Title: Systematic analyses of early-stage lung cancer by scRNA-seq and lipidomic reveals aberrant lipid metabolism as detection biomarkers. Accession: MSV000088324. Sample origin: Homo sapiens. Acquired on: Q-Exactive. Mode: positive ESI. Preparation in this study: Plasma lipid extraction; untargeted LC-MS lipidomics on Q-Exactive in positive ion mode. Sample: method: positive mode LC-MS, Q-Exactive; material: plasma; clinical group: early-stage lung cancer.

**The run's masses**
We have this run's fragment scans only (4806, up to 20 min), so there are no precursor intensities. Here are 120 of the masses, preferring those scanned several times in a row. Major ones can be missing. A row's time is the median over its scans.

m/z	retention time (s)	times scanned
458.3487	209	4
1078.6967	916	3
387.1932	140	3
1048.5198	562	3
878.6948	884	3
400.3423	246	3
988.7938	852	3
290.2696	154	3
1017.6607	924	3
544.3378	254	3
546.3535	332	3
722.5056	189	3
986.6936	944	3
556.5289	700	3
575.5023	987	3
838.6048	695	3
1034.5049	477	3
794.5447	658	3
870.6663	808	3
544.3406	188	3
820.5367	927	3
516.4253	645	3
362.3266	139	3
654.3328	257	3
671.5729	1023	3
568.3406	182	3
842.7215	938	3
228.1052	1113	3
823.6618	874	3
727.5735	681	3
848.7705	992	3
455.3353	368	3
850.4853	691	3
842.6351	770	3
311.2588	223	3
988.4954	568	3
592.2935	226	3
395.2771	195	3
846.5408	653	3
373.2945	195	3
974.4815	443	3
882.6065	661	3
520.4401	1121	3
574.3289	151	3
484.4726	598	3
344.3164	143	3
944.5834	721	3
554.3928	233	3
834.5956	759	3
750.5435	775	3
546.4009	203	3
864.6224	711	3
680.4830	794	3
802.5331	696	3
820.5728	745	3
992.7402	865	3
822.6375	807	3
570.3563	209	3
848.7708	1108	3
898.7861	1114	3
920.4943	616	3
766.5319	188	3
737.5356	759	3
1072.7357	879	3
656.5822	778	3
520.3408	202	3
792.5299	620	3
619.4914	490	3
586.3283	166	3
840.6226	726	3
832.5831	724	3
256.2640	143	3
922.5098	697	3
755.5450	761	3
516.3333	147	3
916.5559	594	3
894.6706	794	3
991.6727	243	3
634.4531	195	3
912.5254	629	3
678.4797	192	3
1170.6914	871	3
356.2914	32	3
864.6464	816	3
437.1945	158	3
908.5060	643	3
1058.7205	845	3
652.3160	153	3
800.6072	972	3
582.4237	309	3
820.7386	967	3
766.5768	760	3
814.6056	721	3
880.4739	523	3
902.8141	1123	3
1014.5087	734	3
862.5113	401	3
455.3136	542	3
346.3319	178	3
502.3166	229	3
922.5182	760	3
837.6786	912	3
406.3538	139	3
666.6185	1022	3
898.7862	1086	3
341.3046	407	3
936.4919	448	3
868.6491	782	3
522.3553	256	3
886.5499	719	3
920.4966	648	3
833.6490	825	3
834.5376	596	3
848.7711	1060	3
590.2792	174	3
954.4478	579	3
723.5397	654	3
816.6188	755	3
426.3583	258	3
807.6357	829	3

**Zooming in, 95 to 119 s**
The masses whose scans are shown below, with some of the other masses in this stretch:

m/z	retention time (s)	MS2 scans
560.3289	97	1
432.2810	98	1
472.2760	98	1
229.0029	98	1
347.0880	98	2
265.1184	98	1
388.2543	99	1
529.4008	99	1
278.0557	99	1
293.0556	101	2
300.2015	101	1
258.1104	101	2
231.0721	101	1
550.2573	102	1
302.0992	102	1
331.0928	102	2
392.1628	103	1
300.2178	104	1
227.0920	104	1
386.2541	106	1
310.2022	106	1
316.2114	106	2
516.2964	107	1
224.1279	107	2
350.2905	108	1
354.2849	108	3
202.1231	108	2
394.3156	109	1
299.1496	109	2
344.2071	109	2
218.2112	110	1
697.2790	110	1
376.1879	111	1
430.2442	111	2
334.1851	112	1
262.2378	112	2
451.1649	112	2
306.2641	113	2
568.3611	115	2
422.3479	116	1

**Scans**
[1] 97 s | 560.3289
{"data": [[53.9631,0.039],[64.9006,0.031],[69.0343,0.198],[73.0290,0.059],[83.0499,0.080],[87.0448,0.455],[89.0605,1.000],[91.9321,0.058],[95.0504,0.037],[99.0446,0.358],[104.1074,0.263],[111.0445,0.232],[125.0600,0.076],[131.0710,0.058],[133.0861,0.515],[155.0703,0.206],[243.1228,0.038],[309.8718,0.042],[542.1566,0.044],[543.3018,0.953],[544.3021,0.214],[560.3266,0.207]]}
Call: Ion formula C24H50NO13+; adduct and structure open. Confidence 0.99.
Peaks:
  69.0343 C4H5O+
  73.0290 C3H5O2+
  83.0499 C5H7O+
  87.0448 C4H7O2+
  89.0605 C4H9O2+
  99.0446 C5H7O2+
  111.0445 C6H7O2+
  125.0600 C7H9O2+
  131.0710 C6H11O3+
  133.0861 C6H13O3+
  155.0703 C8H11O3+
  543.3018 C24H47O13+
  544.3021 C23H46NO13+
  560.3266 C24H50NO13+ (precursor)

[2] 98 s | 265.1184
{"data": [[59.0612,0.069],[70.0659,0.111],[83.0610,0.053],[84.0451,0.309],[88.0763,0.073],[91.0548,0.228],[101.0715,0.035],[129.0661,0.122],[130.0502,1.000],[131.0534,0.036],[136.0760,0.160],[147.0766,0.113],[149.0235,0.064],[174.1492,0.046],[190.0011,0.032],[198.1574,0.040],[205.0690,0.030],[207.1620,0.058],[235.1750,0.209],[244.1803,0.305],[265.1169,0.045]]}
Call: Ion formula C13H17N2O4+; adduct and structure open. Possibly formed in the source. Confidence 1.00.
Peaks:
  59.0612 C2H7N2+
  70.0659 C4H8N+
  83.0610 C4H7N2+
  84.0451 C4H6NO+
  88.0763 C4H10NO+
  91.0548 C7H7+
  129.0661 C5H9N2O2+
  130.0502 C5H8NO3+
  136.0760 C8H10NO+
  147.0766 C5H11N2O3+
  149.0235 C8H5O3+
  265.1169 C13H17N2O4+ (precursor)

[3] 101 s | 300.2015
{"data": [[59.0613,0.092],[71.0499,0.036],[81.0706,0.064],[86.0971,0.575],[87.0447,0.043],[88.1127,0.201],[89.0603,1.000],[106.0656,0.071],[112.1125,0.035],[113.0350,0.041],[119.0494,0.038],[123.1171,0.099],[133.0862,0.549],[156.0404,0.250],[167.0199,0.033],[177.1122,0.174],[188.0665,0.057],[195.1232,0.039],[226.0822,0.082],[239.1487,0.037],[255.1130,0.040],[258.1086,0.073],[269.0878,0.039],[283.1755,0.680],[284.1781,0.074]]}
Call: Ion formula C12H30NO7+; adduct and structure open. Confidence 1.00.
Peaks:
  81.0706 C6H9+
  87.0447 C4H7O2+
  89.0603 C4H9O2+
  123.1171 C9H15+
  133.0862 C6H13O3+
  283.1755 C12H27O7+

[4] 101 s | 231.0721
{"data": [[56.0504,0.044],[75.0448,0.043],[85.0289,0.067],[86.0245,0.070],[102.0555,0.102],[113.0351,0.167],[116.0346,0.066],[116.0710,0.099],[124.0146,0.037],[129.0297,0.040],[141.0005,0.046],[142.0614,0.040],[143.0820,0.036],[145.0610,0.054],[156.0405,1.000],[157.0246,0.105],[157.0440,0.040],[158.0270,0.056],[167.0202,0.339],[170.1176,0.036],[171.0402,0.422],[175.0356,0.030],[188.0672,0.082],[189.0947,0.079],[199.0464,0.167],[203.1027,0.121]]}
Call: Ion C7H11N4O5+, likely [M+H]+ of C7H10N4O5; structure open. Confidence 0.75.
Chance of each structure for C7H10N4O5 [M+H]+:
  4,5-dimethoxy-7,9-dihydro-3H-purine-2,6,8-trione, COC12NC(=O)NC(=O)C1(OC)NC(=O)N2 0.36
  not listed 0.64
Peaks:
  56.0504 C3H6N+
  75.0448 C3H7O2+
  85.0289 C4H5O2+
  86.0245 C3H4NO2+
  102.0555 C4H8NO2+
  113.0351 C4H5N2O2+
  116.0346 C4H6NO3+
  116.0710 C5H10NO2+
  145.0610 C5H9N2O3+
  156.0405 C5H6N3O3+
  157.0246 C5H5N2O4+
  167.0202 C5H3N4O3+
  171.0402 C6H7N2O4+
  188.0672 C6H10N3O4+
  199.0464 C6H7N4O4+

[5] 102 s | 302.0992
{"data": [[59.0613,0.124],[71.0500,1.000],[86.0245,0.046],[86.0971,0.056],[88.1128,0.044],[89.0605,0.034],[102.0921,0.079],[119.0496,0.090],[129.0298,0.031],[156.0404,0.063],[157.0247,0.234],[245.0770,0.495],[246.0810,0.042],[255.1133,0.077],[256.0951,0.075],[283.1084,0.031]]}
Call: Formula candidates: C11H16N3O7+ 0.53. Top candidate: [M+H]+ of C11H15N3O7. Assuming C11H16N3O7+: peaks explained: 256.0951 C10H14N3O5+, 245.0770 C9H13N2O6+, 157.0247 C5H5N2O4+, 156.0404 C5H6N3O3+, 119.0496 C8H7O+, 102.0921 C5H12NO+, 86.0971 C5H12N+, 86.0245 C3H4NO2+, 71.0500 C4H7O+, 59.0613 C2H7N2+. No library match.

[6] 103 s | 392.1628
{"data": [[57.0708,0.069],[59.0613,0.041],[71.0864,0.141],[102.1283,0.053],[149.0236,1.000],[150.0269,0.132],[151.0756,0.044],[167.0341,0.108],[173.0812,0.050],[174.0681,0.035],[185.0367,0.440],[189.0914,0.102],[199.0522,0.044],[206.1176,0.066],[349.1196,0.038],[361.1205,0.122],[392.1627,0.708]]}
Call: Ion formula C21H27ClNO4+; adduct and structure open. Confidence 0.98.
Peaks:
  57.0708 C4H9+
  71.0864 C5H11+
  102.1283 C6H16N+
  149.0236 C8H5O3+
  151.0756 C9H11O2+
  167.0341 C8H7O4+
  173.0812 C8H13O4+
  185.0367 C9H10ClO2+
  189.0914 C12H13O2+
  199.0522 C10H12ClO2+
  206.1176 C12H16NO2+
  361.1205 C20H22ClO4+
  392.1627 C21H27ClNO4+ (precursor)

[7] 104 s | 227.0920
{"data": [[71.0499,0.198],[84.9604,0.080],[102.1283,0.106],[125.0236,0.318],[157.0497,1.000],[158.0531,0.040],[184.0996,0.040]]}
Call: Ion C11H15O5+, likely [M+H]+ of C11H14O5; structure open. Confidence 0.93.
Peaks:
  71.0499 C4H7O+
  125.0236 C6H5O3+
  157.0497 C7H9O4+

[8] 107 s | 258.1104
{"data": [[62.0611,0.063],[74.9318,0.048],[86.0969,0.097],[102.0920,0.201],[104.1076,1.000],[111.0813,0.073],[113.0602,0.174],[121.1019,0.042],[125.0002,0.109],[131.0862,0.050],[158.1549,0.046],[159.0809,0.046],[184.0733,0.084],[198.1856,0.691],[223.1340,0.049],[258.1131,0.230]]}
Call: Ion formula probably C8H21NO6P+. Confidence 0.88. Class: Glycerophospholipids.
Peaks:
  62.0611 C2H8NO+
  86.0969 C5H12N+
  102.0920 C5H12NO+
  104.1076 C5H14NO+
  111.0813 C7H11O+
  113.0602 C6H9O2+
  125.0002 C2H6O4P+
  184.0733 C5H15NO4P+
  258.1131 C8H21NO6P+ (precursor)

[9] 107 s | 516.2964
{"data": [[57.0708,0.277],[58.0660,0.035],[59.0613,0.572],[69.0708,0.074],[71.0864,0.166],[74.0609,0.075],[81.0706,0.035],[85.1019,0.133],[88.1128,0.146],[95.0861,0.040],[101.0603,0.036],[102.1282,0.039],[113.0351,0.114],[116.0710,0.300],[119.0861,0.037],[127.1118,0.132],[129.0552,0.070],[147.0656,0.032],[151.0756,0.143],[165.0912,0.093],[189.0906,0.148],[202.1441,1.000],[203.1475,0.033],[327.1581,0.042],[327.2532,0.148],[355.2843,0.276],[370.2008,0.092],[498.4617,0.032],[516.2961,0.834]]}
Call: Tentatively COc1ccc(CC2c3cc(OC)c(OC)cc3CC[N+]2(C)CCC(=O)OCCCCCO)cc1OC (C29H42NO7, [M]+). Confidence 0.62. Class: Isoquinolines and derivatives.
Chance of each structure for C29H42NO7 [M]+:
  COc1ccc(CC2c3cc(OC)c(OC)cc3CC[N+]2(C)CCC(=O)OCCCCCO)cc1OC 0.62
  not listed 0.38
Peaks:
  57.0708 C4H9+
  69.0708 C5H9+
  71.0864 C5H11+
  74.0609 C3H8NO+
  85.1019 C6H13+
  88.1128 C5H14N+
  95.0861 C7H11+
  116.0710 C5H10NO2+
  127.1118 C8H15O+
  129.0552 C6H9O3+
  151.0756 C9H11O2+
  165.0912 C10H13O2+
  189.0906 C12H13O2+
  202.1441 C10H20NO3+
  327.1581 C20H23O4+
  327.2532 C19H35O4+
  516.2961 C29H42NO7+ (precursor)

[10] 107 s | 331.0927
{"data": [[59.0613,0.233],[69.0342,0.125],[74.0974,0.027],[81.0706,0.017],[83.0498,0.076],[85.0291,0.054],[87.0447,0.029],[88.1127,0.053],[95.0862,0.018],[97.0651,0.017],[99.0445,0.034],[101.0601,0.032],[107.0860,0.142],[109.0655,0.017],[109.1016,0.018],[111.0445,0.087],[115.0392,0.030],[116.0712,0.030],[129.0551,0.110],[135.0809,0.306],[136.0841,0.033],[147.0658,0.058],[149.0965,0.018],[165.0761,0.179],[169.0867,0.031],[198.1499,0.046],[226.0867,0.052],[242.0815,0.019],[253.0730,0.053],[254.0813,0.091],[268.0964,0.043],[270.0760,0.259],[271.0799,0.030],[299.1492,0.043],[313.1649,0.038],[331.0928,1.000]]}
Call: Tentatively COC(=O)c1c(C)nc(C)c(C(=O)O)c1-c1ccccc1[N+](=O)[O-] (C16H14N2O6, [M+H]+). This scan alone may not settle the call. Confidence 0.68.
Chance of each structure for C16H14N2O6 [M+H]+:
  COC(=O)c1c(C)nc(C)c(C(=O)O)c1-c1ccccc1[N+](=O)[O-] 0.68
  not listed 0.32
Peaks:
  59.0613 C2H7N2+
  69.0342 C4H5O+
  81.0706 C6H9+
  83.0498 C5H7O+
  85.0291 C4H5O2+
  87.0447 C4H7O2+
  97.0651 C6H9O+
  99.0445 C5H7O2+
  101.0601 C5H9O2+
  107.0860 C8H11+
  109.0655 C7H9O+
  111.0445 C6H7O2+
  115.0392 C5H7O3+
  129.0551 C6H9O3+
  135.0809 C9H11O+
  226.0867 C14H12NO2+
  242.0815 C14H12NO3+
  253.0730 C12H13O6+
  254.0813 C15H12NO3+
  270.0760 C15H12NO4+
  331.0928 C16H15N2O6+ (precursor)

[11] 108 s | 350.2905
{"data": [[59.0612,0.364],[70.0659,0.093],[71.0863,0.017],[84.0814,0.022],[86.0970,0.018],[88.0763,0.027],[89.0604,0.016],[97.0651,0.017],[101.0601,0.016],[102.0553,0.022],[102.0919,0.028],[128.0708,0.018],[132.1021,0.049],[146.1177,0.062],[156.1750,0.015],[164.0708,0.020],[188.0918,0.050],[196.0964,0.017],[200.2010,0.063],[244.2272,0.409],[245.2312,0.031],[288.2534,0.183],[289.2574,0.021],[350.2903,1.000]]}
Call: Ion C18H40NO5+, likely [M+H]+ of C18H39NO5; structure open. Confidence 0.72.
Chance of each structure for C18H39NO5 [M+H]+:
  CCCCCCCCN(CCOCCO)CCOCCOCCO (in silico) 0.12
  CCCCCCCCN(CCO)CCOCCOCCOCCO 0.06
  not listed 0.82
Peaks:
  70.0659 C4H8N+
  71.0863 C5H11+
  84.0814 C5H10N+
  86.0970 C5H12N+
  88.0763 C4H10NO+
  97.0651 C6H9O+
  102.0553 C4H8NO2+
  102.0919 C5H12NO+
  128.0708 C6H10NO2+
  132.1021 C6H14NO2+
  146.1177 C7H16NO2+
  200.2010 C12H26NO+
  244.2272 C14H30NO2+
  288.2534 C16H34NO3+
  350.2903 C18H40NO5+ (precursor)

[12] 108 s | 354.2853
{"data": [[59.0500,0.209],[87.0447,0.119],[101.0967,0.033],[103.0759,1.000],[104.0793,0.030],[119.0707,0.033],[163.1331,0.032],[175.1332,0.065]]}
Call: Ion C17H40NO6+, likely [M+NH4]+ of C17H36O6; structure open. Confidence 0.95. Class: Organooxygen compounds.
Chance of each structure for C17H36O6 [M+NH4]+:
  CCCCOCCOCCOCOCCOCCOCCCC 0.42
  not listed 0.58
Peaks:
  59.0500 C3H7O+
  87.0447 C4H7O2+
  103.0759 C5H11O2+
  175.1332 C9H19O3+

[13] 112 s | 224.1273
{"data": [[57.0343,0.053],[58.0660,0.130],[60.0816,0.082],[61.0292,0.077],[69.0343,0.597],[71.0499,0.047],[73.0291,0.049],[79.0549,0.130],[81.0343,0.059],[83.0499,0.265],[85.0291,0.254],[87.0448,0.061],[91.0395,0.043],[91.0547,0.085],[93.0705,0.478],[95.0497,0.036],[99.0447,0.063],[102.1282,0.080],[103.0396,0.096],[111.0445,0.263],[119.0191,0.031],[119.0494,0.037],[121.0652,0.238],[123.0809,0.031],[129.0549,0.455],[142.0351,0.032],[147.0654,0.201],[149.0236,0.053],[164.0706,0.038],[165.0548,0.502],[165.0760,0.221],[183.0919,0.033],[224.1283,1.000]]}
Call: Ion formula C12H18NO3+; adduct and structure open. Confidence 0.99.
Peaks:
  57.0343 C3H5O+
  58.0660 C3H8N+
  60.0816 C3H10N+
  61.0292 C2H5O2+
  69.0343 C4H5O+
  71.0499 C4H7O+
  73.0291 C3H5O2+
  79.0549 C6H7+
  81.0343 C5H5O+
  83.0499 C5H7O+
  85.0291 C4H5O2+
  87.0448 C4H7O2+
  91.0395 C3H7O3+
  91.0547 C7H7+
  93.0705 C7H9+
  95.0497 C6H7O+
  99.0447 C5H7O2+
  103.0396 C4H7O3+
  111.0445 C6H7O2+
  119.0494 C8H7O+
  121.0652 C8H9O+
  123.0809 C8H11O+
  129.0549 C6H9O3+
  164.0706 C9H10NO2+
  165.0548 C9H9O3+
  224.1283 C12H18NO3+ (precursor)

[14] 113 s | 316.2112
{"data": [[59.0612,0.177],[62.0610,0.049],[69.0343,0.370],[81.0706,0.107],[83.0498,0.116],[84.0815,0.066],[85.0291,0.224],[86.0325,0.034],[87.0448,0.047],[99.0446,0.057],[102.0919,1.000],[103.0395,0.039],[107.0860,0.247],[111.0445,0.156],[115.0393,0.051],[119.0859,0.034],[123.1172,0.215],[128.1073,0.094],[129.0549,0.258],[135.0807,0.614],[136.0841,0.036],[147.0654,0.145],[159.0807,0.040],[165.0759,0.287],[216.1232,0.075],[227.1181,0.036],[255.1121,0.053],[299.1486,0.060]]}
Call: Ion formula probably C16H30NO5+. Confidence 0.59.
Chance of each structure for C16H29NO5 [M+H]+:
  COC(=O)CCC(=O)OCCN1C(C)(C)CC(O)CC1(C)C 0.26
  not listed 0.74
Peaks:
  62.0610 C2H8NO+
  69.0343 C4H5O+
  81.0706 C6H9+
  83.0498 C5H7O+
  84.0815 C5H10N+
  85.0291 C4H5O2+
  87.0448 C4H7O2+
  99.0446 C5H7O2+
  102.0919 C5H12NO+
  107.0860 C8H11+
  111.0445 C6H7O2+
  115.0393 C5H7O3+
  123.1172 C9H15+
  128.1073 C7H14NO+
  129.0549 C6H9O3+
  135.0807 C9H11O+
  147.0654 C6H11O4+
  159.0807 C11H11O+
  165.0759 C6H13O5+
  216.1232 C10H18NO4+

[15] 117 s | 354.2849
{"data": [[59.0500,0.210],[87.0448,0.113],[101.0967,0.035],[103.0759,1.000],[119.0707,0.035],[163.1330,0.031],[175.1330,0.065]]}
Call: Ion C17H40NO6+, likely [M+NH4]+ of C17H36O6; structure open. Confidence 0.95.
Chance of each structure for C17H36O6 [M+NH4]+:
  CCCCOCCOCCOCOCCOCCOCCCC 0.42
  not listed 0.58
Peaks:
  59.0500 C3H7O+
  87.0448 C4H7O2+
  103.0759 C5H11O2+
  175.1330 C9H19O3+

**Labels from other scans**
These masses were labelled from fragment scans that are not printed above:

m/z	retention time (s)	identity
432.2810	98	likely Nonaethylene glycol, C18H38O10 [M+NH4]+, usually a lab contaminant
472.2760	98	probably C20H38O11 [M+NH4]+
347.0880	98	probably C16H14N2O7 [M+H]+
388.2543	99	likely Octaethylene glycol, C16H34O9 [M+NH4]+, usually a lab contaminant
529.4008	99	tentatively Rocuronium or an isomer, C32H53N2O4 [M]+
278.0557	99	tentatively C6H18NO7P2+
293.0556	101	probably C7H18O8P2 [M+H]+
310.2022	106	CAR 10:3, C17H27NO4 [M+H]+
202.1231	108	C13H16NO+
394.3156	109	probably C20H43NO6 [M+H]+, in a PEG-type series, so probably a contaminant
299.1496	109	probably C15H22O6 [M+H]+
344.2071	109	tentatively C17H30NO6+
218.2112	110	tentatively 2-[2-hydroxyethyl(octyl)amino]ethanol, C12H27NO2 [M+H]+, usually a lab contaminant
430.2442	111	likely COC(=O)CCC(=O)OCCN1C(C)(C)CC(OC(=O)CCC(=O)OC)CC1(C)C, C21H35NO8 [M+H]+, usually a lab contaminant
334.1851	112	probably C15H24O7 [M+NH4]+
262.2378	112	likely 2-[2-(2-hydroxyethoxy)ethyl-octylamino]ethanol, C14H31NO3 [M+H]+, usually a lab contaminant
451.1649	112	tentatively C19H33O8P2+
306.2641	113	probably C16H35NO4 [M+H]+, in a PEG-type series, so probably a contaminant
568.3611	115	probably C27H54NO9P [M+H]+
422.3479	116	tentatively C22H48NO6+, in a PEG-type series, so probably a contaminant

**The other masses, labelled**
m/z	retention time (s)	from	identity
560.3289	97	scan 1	C24H50NO13+
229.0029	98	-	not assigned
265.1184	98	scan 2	C13H17N2O4+
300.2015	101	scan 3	C12H30NO7+
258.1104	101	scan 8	tentatively C8H21NO6P+
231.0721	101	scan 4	probably C7H10N4O5 [M+H]+
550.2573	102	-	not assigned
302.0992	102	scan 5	not assigned
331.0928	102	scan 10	tentatively COC(=O)c1c(C)nc(C)c(C(=O)O)c1-c1ccccc1[N+](=O)[O-], C16H14N2O6 [M+H]+
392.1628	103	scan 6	C21H27ClNO4+
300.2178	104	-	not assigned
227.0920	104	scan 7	probably C11H14O5 [M+H]+
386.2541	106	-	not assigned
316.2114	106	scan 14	tentatively C16H30NO5+
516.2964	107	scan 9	tentatively COc1ccc(CC2c3cc(OC)c(OC)cc3CC[N+]2(C)CCC(=O)OCCCCCO)cc1OC, C29H42NO7 [M]+
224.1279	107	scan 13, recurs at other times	C12H18NO3+ (perhaps background, or a peak's tail)
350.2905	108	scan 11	probably C18H39NO5 [M+H]+, in a PEG-type series, so probably a contaminant
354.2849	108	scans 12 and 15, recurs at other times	probably C17H36O6 [M+NH4]+ (perhaps background, or a peak's tail)
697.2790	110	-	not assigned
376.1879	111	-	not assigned